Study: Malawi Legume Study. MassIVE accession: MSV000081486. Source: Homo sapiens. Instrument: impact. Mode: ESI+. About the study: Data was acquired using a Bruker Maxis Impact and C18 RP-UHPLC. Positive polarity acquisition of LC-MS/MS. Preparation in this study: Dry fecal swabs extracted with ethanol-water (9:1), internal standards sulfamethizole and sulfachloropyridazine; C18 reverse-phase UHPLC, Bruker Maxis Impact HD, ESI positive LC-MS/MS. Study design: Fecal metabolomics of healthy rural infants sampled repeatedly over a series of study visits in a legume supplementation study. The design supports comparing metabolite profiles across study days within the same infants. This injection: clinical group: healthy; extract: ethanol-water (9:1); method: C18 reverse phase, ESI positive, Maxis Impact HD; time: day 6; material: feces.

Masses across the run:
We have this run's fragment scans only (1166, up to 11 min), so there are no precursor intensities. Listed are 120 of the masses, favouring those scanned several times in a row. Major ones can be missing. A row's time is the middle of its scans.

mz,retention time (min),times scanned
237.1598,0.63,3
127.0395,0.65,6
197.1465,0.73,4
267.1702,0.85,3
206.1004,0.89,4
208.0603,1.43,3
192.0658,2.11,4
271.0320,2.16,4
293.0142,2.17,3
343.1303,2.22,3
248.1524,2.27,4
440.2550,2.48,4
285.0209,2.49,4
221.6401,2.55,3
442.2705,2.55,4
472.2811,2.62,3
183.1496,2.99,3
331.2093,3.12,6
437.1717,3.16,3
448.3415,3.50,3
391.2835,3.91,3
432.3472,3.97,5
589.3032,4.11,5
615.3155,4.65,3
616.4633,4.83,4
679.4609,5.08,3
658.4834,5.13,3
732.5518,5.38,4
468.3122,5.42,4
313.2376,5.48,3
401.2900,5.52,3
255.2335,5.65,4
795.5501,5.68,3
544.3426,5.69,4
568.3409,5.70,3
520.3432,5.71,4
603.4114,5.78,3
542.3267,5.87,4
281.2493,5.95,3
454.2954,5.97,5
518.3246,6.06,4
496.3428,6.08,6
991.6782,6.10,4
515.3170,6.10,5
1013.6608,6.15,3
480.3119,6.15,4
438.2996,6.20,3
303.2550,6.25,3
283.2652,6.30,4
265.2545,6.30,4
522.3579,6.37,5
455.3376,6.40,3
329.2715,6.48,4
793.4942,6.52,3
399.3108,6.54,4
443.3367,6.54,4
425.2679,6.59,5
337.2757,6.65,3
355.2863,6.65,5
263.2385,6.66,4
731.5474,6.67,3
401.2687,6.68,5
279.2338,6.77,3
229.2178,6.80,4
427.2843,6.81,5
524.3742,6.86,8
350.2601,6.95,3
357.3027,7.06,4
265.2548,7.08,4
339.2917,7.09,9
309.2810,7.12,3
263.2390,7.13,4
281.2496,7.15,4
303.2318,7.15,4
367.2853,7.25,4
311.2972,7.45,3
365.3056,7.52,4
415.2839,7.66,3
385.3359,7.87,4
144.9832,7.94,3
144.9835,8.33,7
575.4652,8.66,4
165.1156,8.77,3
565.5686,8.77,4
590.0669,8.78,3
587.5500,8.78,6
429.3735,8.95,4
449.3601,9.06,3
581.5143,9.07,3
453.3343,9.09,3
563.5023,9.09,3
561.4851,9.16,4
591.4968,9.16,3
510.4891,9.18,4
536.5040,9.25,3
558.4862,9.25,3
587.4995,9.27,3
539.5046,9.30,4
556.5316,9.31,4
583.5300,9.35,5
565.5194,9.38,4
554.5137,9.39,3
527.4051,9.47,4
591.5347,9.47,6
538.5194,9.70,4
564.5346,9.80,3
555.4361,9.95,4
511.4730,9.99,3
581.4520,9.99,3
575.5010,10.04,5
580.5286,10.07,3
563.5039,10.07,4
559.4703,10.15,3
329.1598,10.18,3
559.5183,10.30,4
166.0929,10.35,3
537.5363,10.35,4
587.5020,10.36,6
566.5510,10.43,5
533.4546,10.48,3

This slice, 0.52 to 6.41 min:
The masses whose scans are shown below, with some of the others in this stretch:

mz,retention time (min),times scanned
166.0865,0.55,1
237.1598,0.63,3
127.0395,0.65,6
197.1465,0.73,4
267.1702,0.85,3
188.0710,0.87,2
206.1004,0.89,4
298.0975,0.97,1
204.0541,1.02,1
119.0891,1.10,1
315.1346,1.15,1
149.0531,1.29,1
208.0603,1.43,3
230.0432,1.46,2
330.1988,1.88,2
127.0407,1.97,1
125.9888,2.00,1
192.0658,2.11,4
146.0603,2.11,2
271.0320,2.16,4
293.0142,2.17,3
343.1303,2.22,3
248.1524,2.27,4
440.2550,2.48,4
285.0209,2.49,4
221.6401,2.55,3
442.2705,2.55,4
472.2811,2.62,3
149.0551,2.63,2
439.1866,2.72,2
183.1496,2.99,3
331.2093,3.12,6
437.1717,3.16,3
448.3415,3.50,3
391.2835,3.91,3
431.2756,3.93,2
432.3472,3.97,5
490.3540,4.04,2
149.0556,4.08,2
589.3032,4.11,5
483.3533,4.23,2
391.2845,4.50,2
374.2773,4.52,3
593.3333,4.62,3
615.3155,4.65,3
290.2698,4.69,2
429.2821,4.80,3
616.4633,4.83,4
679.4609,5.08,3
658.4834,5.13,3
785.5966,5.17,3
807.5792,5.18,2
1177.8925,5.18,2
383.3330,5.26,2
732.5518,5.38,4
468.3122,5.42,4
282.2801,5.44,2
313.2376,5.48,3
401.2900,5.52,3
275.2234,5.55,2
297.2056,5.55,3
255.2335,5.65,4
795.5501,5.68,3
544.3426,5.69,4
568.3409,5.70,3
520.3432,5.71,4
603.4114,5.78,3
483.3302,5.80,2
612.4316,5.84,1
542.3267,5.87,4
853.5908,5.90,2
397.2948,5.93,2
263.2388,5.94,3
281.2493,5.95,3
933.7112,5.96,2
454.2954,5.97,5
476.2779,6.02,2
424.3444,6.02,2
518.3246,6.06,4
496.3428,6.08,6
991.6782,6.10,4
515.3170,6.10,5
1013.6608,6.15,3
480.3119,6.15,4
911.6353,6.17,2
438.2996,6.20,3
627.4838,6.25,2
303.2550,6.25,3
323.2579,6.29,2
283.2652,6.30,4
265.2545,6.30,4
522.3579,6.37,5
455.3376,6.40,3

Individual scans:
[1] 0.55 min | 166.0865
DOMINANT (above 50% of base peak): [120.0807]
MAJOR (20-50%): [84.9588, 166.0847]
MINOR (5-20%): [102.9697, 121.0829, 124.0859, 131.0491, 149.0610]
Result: Likely Phenylalanine, NC(Cc1ccccc1)C(=O)O (C9H11NO2, [M+H]+). (p = 0.82).
Candidates for C9H11NO2 [M+H]+, with the chance of each:
0.82 Phenylalanine, NC(Cc1ccccc1)C(=O)O
0.18 none of these
Peak formulas, by exact mass:
120.0807: C8H10N+ phenylalanine immonium
131.0491: C9H7O+ (H2O + NH3 lost)
149.0610: C9H9O2+ (NH3 lost)

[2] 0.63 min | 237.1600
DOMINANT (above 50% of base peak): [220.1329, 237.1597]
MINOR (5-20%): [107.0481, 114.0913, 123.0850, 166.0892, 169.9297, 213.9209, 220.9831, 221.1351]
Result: The ion is C13H21N2O2+. This scan alone may not settle the call.

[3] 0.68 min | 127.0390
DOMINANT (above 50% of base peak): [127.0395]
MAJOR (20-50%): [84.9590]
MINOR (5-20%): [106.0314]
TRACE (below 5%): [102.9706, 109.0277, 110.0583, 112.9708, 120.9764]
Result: Ion formula probably C6H7O3+. This scan alone may not settle the call.

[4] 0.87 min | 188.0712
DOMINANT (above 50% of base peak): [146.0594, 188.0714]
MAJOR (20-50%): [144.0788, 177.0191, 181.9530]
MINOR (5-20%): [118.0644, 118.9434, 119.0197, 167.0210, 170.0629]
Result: The ion is C11H10NO2+.

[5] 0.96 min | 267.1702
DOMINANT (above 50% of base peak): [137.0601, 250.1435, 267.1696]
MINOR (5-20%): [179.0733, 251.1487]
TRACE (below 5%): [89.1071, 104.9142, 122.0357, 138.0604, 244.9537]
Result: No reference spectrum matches. No confident formula. Neutral losses: NH3 to 250.1435. By mass alone: 89.1071 C4H13N2+.

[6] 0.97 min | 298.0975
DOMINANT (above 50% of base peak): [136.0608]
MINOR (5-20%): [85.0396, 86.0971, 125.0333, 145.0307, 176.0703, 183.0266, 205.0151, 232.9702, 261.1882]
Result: [M+H]+ of C11H15N5O3S; probably 5'-methylthioadenosine, CSCC1OC(n2cnc3c(N)ncnc32)C(O)C1O or a near isomer. This scan alone may not settle the call. (p = 0.70).
Candidates for C11H15N5O3S [M+H]+, with the chance of each:
0.41 5'-methylthioadenosine, CSCC1OC(n2cnc3c(N)ncnc32)C(O)C1O
0.09 CSC1C(O)C(CO)OC1n1cnc2c(N)ncnc21
0.03 CC1(n2cnc3c(N)ncnc32)OC(CO)C(O)C1S
0.47 none of these
Peak formulas, by exact mass:
85.0396: C3H5N2O+
86.0971: C5H12N+

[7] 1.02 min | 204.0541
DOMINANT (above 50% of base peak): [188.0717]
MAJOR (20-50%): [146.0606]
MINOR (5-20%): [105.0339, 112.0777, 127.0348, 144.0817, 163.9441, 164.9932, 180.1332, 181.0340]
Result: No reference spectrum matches. No confident formula.

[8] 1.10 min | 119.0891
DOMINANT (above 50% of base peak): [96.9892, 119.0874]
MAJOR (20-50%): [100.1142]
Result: Ion formula probably C6H15S+. This scan alone may not settle the call.

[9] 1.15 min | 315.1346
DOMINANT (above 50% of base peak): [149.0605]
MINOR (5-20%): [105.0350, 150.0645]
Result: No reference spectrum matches. Tentative formulas, best first: C17H19N2O4+ 0.20.

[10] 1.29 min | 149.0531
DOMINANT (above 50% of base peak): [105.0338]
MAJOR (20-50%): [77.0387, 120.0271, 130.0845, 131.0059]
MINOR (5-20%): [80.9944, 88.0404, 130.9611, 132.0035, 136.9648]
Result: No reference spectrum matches. No confident formula. By mass alone: 88.0404 C3H6NO2+.

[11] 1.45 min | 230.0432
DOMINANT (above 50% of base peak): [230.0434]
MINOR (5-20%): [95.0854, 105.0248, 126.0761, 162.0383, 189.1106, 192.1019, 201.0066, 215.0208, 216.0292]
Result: Ion formula probably C10H9NNaO4+. Another ion of the same compound would help confirm this.

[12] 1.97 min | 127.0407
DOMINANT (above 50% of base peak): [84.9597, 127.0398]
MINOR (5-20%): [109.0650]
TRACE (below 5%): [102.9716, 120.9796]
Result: Likely inorganic or metal-containing ion. This scan alone may not settle the call. (p = 0.62)

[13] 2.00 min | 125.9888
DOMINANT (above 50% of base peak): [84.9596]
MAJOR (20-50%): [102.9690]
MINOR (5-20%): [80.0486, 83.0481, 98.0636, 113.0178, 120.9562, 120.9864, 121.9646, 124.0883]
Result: Reads as iron adduct ion (FeC3H6N2+). This scan alone may not settle the call. (p = 0.90)

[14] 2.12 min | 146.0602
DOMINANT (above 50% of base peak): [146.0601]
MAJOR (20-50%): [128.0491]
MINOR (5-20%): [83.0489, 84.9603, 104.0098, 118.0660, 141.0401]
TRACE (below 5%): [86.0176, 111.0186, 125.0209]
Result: The ion is C9H8NO+. This scan alone may not settle the call.

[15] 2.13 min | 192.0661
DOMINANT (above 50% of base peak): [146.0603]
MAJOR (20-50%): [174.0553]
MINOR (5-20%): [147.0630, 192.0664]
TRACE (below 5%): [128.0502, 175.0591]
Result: Likely (2-oxo-2,3-dihydro-1H-indol-3-yl)acetic acid, O=C(O)CC1C(O)=Nc2ccccc21 (C10H9NO3, [M+H]+). (p = 0.78). Likely class: Indoles and derivatives.
Candidates for C10H9NO3 [M+H]+, with the chance of each:
0.78 (2-oxo-2,3-dihydro-1H-indol-3-yl)acetic acid, O=C(O)CC1C(O)=Nc2ccccc21
0.03 4-hydroxy-1,2-dihydroquinoline-2-carboxylic acid, O=C(O)C1C=C(O)c2ccccc2N1
0.19 none of these
Peak formulas, by exact mass:
128.0502: C9H6N+ (CH2O2 + H2O lost)
146.0603: C9H8NO+ (CH2O2 lost)
174.0553: C10H8NO2+ (H2O lost)
192.0664: C10H10NO3+ precursor

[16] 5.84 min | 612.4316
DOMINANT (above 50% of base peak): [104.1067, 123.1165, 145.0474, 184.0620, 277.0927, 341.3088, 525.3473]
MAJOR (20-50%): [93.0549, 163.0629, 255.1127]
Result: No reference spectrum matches. No confident formula. By mass alone: 104.1067 C5H14NO+, 93.0549 C3H9O3+.

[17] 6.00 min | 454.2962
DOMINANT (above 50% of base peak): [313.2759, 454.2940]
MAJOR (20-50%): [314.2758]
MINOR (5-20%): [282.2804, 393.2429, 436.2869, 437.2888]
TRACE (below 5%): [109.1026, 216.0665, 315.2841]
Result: lysophosphatidylethanolamine; LPE 16:0; C21H44NO7P; [M+H]+. The spectrum gives chain length, not branching or attachment site.
Peak formulas, by exact mass:
282.2804: C18H36NO+
313.2759: C19H37O3+
393.2429: C19H38O6P+ (C2H7NO lost)
436.2869: C21H43NO6P+ (H2O lost)
454.2940: C21H45NO7P+ precursor

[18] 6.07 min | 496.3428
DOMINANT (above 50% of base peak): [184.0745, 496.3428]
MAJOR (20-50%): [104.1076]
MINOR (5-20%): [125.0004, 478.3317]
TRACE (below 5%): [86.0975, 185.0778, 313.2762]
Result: LPC 16:0, C24H50NO7P, [M+H]+; lysophosphatidylcholine by its class-specific fragments.
Peak formulas, by exact mass:
86.0975: C5H12N+
104.1076: C5H14NO+
125.0004: C2H6O4P+
184.0745: C5H15NO4P+
313.2762: C19H37O3+
478.3317: C24H49NO6P+ (H2O lost)
496.3428: C24H51NO7P+ precursor

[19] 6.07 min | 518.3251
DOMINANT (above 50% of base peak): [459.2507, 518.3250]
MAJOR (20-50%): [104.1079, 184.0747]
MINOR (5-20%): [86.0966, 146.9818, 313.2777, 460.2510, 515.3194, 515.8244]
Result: Appears at about the same time as scan 18, and together they fit one molecule, C24H50NO7P, as [M+H]+ there and [M+Na]+ here. Tentative: LPC 16:0 (C24H50NO7P, [M+Na]+). Branching and the place of the chain on the backbone are not determined.
Peak formulas, by exact mass:
86.0966: C5H12N+
104.1079: C5H14NO+
146.9818: C2H5NaO4P+
459.2507: C21H41NaO7P+ (C3H9N lost)
518.3250: C24H50NNaO7P+ precursor

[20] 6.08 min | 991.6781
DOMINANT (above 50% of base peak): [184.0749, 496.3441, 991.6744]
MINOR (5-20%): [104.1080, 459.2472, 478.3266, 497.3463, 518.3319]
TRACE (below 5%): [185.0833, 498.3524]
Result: Appears at about the same time as scan 18, and together they fit one molecule, C24H50NO7P, as [M+H]+ there and [2M+H]+ here. That would make the ion C48H101N2O14P2+.
Peak formulas, by exact mass:
104.1080: C5H14NO+
184.0749: C5H15NO4P+
991.6744: C48H101N2O14P2+ precursor

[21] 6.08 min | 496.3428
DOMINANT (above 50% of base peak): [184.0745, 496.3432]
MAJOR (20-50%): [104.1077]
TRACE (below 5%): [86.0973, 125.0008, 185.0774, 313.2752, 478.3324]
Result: lysophosphatidylcholine; LPC 16:0; C24H50NO7P; [M+H]+. The spectrum gives chain length, not branching or attachment site.
Peak formulas, by exact mass:
86.0973: C5H12N+
104.1077: C5H14NO+
125.0008: C2H6O4P+
184.0745: C5H15NO4P+
313.2752: C19H37O3+
478.3324: C24H49NO6P+ (H2O lost)
496.3432: C24H51NO7P+ precursor

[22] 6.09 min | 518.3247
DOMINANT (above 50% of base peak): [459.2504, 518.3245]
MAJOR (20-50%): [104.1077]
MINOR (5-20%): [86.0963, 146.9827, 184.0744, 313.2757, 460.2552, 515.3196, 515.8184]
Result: Elutes with scan 18, and together they fit one molecule, C24H50NO7P, as [M+H]+ there and [M+Na]+ here. C24H50NO7P, [M+Na]+: LPC 16:0 or an isomer (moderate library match).
Peak formulas, by exact mass:
86.0963: C5H12N+
104.1077: C5H14NO+
146.9827: C2H5NaO4P+
313.2757: C19H37O3+
459.2504: C21H41NaO7P+ (C3H9N lost)
518.3245: C24H50NNaO7P+ precursor

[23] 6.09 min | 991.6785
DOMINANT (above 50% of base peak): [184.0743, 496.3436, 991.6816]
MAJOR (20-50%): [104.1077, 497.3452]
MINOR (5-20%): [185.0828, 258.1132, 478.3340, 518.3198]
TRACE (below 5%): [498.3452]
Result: Elutes with scan 18, and together they fit one molecule, C24H50NO7P, as [M+H]+ there and [2M+H]+ here. The ion is then C48H101N2O14P2+.
Peak formulas, by exact mass:
104.1077: C5H14NO+
184.0743: C5H15NO4P+
185.0828: C9H13O4+
991.6816: C48H101N2O14P2+ precursor

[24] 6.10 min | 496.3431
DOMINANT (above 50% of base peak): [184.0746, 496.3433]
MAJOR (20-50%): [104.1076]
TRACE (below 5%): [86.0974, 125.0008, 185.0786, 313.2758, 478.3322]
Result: Fragments are those of a lysophosphatidylcholine. Mass fits LPC 16:0, C24H50NO7P, as [M+H]+.
Peak formulas, by exact mass:
86.0974: C5H12N+
104.1076: C5H14NO+
125.0008: C2H6O4P+
184.0746: C5H15NO4P+
313.2758: C19H37O3+
478.3322: C24H49NO6P+ (H2O lost)
496.3433: C24H51NO7P+ precursor

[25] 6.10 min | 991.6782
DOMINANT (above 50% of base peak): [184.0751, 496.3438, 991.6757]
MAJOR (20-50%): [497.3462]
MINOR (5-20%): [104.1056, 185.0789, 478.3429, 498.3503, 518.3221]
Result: Comes out with scan 18, and together they fit one molecule, C24H50NO7P, as [M+H]+ there and [2M+H]+ here. That would make the ion C48H101N2O14P2+.
Peak formulas, by exact mass:
184.0751: C5H15NO4P+
991.6757: C48H101N2O14P2+ precursor

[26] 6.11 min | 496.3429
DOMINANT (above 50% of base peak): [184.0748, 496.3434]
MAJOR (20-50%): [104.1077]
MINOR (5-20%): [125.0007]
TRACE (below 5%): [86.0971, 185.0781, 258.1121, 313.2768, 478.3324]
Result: Lipid: LPC 16:0 (C24H50NO7P, [M+H]+). Branching and the place of the chain on the backbone are not determined.
Peak formulas, by exact mass:
86.0971: C5H12N+
104.1077: C5H14NO+
125.0007: C2H6O4P+
184.0748: C5H15NO4P+
313.2768: C19H37O3+
478.3324: C24H49NO6P+ (H2O lost)
496.3434: C24H51NO7P+ precursor

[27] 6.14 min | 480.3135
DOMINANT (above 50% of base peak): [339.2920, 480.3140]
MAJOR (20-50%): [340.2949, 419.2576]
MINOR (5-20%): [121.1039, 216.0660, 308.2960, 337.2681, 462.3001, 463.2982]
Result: Level 3: LPE 18:1 | C23H46NO7P | [M+H]+. Double-bond position and branching are not determined.
Peak formulas, by exact mass:
308.2960: C20H38NO+
339.2920: C21H39O3+
419.2576: C21H40O6P+ (C2H7NO lost)
462.3001: C23H45NO6P+ (H2O lost)
480.3140: C23H47NO7P+ precursor

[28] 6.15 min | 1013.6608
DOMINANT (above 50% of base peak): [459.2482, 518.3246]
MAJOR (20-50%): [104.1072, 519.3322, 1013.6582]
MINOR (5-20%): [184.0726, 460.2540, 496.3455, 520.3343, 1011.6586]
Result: Appears at about the same time as scan 18, and the two masses fit one molecule, C24H50NO7P, as [M+H]+ there and [2M+Na]+ here. That would make the ion C48H100N2NaO14P2+.
Peak formulas, by exact mass:
104.1072: C5H14NO+
1013.6582: C48H100N2NaO14P2+ precursor

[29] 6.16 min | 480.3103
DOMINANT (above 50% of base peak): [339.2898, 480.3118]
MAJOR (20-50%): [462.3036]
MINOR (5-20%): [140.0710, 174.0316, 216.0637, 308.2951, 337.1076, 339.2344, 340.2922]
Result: lysophosphatidylethanolamine; LPE 18:1; C23H46NO7P; [M+H]+.
Peak formulas, by exact mass:
140.0710: C7H10NO2+
174.0316: C6H9NO3P+
216.0637: C5H15NO6P+
308.2951: C20H38NO+
339.2898: C21H39O3+
480.3118: C23H47NO7P+ precursor

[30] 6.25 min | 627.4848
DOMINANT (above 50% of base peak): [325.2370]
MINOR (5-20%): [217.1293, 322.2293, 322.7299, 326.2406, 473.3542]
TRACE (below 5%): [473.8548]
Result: The ion is C34H68NaO8+. (p = 0.99). Likely class: Glycerolipids.
Peak formulas, by exact mass:
325.2370: C17H34NaO4+

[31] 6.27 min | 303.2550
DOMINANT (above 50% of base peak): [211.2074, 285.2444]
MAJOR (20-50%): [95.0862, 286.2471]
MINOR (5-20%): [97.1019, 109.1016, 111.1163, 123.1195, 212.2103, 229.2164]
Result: MG 14:0, C17H34O4, [M+H]+ (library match).
Peak formulas, by exact mass:
95.0862: C7H11+
97.1019: C7H13+
109.1016: C8H13+
211.2074: C14H27O+ (C3H8O3 lost)
229.2164: C14H29O2+ (C3H6O2 lost)
285.2444: C17H33O3+ (H2O lost)

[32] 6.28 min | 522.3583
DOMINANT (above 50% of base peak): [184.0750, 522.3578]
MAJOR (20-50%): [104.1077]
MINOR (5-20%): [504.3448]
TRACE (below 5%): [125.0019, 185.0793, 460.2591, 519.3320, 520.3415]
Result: LPC 18:1, C26H52NO7P, [M+H]+; lysophosphatidylcholine by its class-specific fragments.
Peak formulas, by exact mass:
104.1077: C5H14NO+
184.0750: C5H15NO4P+
504.3448: C26H51NO6P+ (H2O lost)
522.3578: C26H53NO7P+ precursor

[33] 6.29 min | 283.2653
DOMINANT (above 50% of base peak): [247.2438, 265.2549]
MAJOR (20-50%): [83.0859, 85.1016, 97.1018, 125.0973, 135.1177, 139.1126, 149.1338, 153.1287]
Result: The ion is C18H35O2+. (p = 1.00).
Peak formulas, by exact mass:
83.0859: C6H11+
85.1016: C6H13+
97.1018: C7H13+
125.0973: C8H13O+
135.1177: C10H15+
139.1126: C9H15O+
149.1338: C11H17+
153.1287: C10H17O+
247.2438: C18H31+ (2 H2O lost)
265.2549: C18H33O+ (H2O lost)

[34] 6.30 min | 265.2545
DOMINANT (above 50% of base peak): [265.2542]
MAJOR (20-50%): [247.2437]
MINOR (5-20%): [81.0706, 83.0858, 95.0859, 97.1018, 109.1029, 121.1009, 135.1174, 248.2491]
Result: The ion is C18H33O+. (p = 1.00). Likely class: Fatty Acyls.
Peak formulas, by exact mass:
81.0706: C6H9+
83.0858: C6H11+
95.0859: C7H11+
97.1018: C7H13+
121.1009: C9H13+
135.1174: C10H15+
247.2437: C18H31+ (H2O lost)
265.2542: C18H33O+ precursor

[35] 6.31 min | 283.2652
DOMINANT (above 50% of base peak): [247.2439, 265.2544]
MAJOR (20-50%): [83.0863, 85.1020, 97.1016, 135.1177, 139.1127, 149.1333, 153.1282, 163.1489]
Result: The ion is C18H35O2+. (p = 1.00).
Peak formulas, by exact mass:
83.0863: C6H11+
85.1020: C6H13+
97.1016: C7H13+
135.1177: C10H15+
139.1127: C9H15O+
149.1333: C11H17+
153.1282: C10H17O+
247.2439: C18H31+ (2 H2O lost)
265.2544: C18H33O+ (H2O lost)

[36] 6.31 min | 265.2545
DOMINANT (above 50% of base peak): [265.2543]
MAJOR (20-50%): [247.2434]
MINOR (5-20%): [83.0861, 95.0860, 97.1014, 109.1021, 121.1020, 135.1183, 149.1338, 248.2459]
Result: The ion is C18H33O+. (p = 1.00). Likely class: Fatty Acyls.
Peak formulas, by exact mass:
83.0861: C6H11+
95.0860: C7H11+
97.1014: C7H13+
109.1021: C8H13+
121.1020: C9H13+
135.1183: C10H15+
149.1338: C11H17+
247.2434: C18H31+ (H2O lost)
265.2543: C18H33O+ precursor

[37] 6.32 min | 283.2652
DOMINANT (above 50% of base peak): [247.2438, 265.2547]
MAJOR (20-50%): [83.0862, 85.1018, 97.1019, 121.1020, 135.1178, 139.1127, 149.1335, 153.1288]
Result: The ion is C18H35O2+. (p = 1.00).
Peak formulas, by exact mass:
83.0862: C6H11+
85.1018: C6H13+
97.1019: C7H13+
121.1020: C9H13+
135.1178: C10H15+
139.1127: C9H15O+
149.1335: C11H17+
153.1288: C10H17O+
247.2438: C18H31+ (2 H2O lost)
265.2547: C18H33O+ (H2O lost)

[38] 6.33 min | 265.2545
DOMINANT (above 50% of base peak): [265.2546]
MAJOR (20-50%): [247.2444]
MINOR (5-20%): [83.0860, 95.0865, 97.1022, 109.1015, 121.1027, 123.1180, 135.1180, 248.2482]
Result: The ion is C18H33O+. (p = 1.00).
Peak formulas, by exact mass:
83.0860: C6H11+
95.0865: C7H11+
97.1022: C7H13+
109.1015: C8H13+
121.1027: C9H13+
123.1180: C9H15+
135.1180: C10H15+
247.2444: C18H31+ (H2O lost)
265.2546: C18H33O+ precursor

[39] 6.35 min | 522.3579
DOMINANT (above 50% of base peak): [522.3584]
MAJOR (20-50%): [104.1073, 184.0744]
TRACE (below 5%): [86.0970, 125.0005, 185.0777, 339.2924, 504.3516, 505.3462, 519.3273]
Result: [M+H]+ of LPC 18:1, C26H52NO7P (rule-based lipid annotation).
Peak formulas, by exact mass:
86.0970: C5H12N+
104.1073: C5H14NO+
125.0005: C2H6O4P+
184.0744: C5H15NO4P+
339.2924: C21H39O3+
522.3584: C26H53NO7P+ precursor

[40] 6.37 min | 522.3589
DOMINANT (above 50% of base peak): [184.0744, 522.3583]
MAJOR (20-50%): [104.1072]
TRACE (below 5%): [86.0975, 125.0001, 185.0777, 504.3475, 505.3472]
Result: [M+H]+ of LPC 18:1, C26H52NO7P (rule-based lipid annotation).
Peak formulas, by exact mass:
104.1072: C5H14NO+
125.0001: C2H6O4P+
184.0744: C5H15NO4P+
504.3475: C26H51NO6P+ (H2O lost)
522.3583: C26H53NO7P+ precursor

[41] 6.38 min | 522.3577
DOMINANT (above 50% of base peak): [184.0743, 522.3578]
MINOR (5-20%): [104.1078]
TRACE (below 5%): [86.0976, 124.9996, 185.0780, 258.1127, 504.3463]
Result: LPC 18:1, C26H52NO7P, [M+H]+; lysophosphatidylcholine by its class-specific fragments.
Peak formulas, by exact mass:
104.1078: C5H14NO+
124.9996: C2H6O4P+
184.0743: C5H15NO4P+
504.3463: C26H51NO6P+ (H2O lost)
522.3578: C26H53NO7P+ precursor

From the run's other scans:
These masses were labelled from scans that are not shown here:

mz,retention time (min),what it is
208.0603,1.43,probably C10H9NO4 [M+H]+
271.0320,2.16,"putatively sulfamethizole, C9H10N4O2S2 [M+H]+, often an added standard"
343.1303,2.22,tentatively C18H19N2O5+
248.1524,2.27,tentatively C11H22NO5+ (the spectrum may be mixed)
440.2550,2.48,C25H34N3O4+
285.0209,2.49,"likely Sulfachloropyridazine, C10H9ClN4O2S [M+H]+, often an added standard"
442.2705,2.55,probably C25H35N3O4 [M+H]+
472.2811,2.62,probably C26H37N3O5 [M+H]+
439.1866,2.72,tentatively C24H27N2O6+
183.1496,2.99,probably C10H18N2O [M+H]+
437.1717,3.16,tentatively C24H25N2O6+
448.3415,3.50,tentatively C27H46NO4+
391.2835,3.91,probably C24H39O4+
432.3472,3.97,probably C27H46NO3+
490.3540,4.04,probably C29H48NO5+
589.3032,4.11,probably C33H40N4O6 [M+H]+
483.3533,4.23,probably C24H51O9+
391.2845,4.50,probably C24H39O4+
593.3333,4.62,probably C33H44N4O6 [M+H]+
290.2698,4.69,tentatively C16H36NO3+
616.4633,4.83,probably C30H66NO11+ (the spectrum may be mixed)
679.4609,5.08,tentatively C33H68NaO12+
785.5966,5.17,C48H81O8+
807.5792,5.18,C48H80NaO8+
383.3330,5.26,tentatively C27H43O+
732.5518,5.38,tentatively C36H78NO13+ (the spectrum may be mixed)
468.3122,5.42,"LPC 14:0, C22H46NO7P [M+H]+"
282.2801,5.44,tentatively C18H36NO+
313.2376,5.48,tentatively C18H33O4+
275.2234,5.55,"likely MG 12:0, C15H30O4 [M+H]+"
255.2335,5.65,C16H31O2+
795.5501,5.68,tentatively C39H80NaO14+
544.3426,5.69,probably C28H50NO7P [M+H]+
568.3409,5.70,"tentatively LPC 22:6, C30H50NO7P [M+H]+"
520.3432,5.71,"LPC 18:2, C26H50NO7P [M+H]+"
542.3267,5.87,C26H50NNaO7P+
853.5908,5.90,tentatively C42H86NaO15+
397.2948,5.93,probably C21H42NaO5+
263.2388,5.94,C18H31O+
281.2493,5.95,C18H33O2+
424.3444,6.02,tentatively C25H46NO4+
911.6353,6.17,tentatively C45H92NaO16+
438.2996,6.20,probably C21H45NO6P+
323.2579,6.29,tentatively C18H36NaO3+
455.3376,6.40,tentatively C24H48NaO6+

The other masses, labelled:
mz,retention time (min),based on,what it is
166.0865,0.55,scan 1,"likely Phenylalanine, C9H11NO2 [M+H]+"
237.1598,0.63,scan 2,probably C13H21N2O2+
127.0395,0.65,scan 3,tentatively C6H7O3+
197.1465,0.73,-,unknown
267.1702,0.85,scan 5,unknown
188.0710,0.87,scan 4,probably C11H10NO2+
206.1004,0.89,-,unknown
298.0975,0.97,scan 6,"likely 5'-methylthioadenosine or an isomer, C11H15N5O3S [M+H]+"
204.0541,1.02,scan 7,unknown
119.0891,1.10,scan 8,tentatively C6H15S+
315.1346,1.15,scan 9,unknown
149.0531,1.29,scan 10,unknown
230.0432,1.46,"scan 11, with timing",probably [M+Na]+ of the molecule that gives 208.0603 (C10H9NO4)
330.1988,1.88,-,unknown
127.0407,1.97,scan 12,probably an inorganic or metal-containing ion
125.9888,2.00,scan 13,probably an iron adduct ion
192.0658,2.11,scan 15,"likely (2-oxo-2,3-dihydro-1H-indol-3-yl)acetic acid, C10H9NO3 [M+H]+"
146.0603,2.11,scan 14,probably C9H8NO+
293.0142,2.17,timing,"probably [M+Na]+ of the molecule that gives 271.0320 (putatively sulfamethizole), often an added standard"
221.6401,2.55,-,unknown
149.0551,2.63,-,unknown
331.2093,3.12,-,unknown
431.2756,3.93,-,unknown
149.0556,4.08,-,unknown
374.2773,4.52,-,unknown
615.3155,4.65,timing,probably [M+Na]+ of the molecule that gives 593.3333 (C33H44N4O6)
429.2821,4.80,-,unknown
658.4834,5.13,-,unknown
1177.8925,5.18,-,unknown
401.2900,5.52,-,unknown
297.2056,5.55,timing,probably [M+Na]+ of the molecule that gives 275.2234 (likely MG 12:0)
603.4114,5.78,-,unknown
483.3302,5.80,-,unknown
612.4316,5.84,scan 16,unknown
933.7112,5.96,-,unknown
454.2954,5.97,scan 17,"LPE 16:0, C21H44NO7P [M+H]+"
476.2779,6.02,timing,probably [M+Na]+ of the molecule that gives 454.2954 (LPE 16:0)
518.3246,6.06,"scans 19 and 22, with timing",probably [M+Na]+ of the molecule that gives 496.3428 (LPC 16:0)
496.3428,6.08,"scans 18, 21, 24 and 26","LPC 16:0, C24H50NO7P [M+H]+"
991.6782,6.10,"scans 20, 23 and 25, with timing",probably [2M+H]+ of the molecule that gives 496.3428 (LPC 16:0)
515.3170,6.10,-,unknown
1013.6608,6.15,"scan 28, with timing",probably [2M+Na]+ of the molecule that gives 496.3428 (LPC 16:0)
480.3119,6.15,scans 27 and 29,"LPE 18:1, C23H46NO7P [M+H]+"
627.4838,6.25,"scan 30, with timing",probably [2M+Na]+ of the molecule that gives 303.2550 (putatively MG 14:0)
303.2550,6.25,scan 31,"putatively MG 14:0, C17H34O4 [M+H]+"
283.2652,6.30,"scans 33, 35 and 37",C18H35O2+
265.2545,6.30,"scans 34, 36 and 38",C18H33O+
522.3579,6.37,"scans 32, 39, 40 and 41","LPC 18:1, C26H52NO7P [M+H]+"

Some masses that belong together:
- At 1.43 min, 2 masses probably come from one molecule, C10H9NO4: 208.0603 [M+H]+ and 230.0432 [M+Na]+.
- At 2.16 min, 2 masses probably come from one molecule, putatively sulfamethizole (C9H10N4O2S2), often an added standard: 271.0320 [M+H]+ and 293.0142 [M+Na]+.
- At 4.62 min, 2 masses probably come from one molecule, C33H44N4O6: 593.3333 [M+H]+ and 615.3155 [M+Na]+.
- At 5.55 min, 2 masses probably come from one molecule, likely MG 12:0 (C15H30O4): 275.2234 [M+H]+ and 297.2056 [M+Na]+.
- At 5.97 min, 2 masses probably come from one molecule, LPE 16:0 (C21H44NO7P): 454.2954 [M+H]+ and 476.2779 [M+Na]+.
- At 6.08 min, 4 masses probably come from one molecule, LPC 16:0 (C24H50NO7P): 496.3428 [M+H]+, 518.3246 [M+Na]+, 991.6782 [2M+H]+ and 1013.6608 [2M+Na]+.
- At 6.25 min, 2 masses probably come from one molecule, putatively MG 14:0 (C17H34O4): 303.2550 [M+H]+ and 627.4838 [2M+Na]+.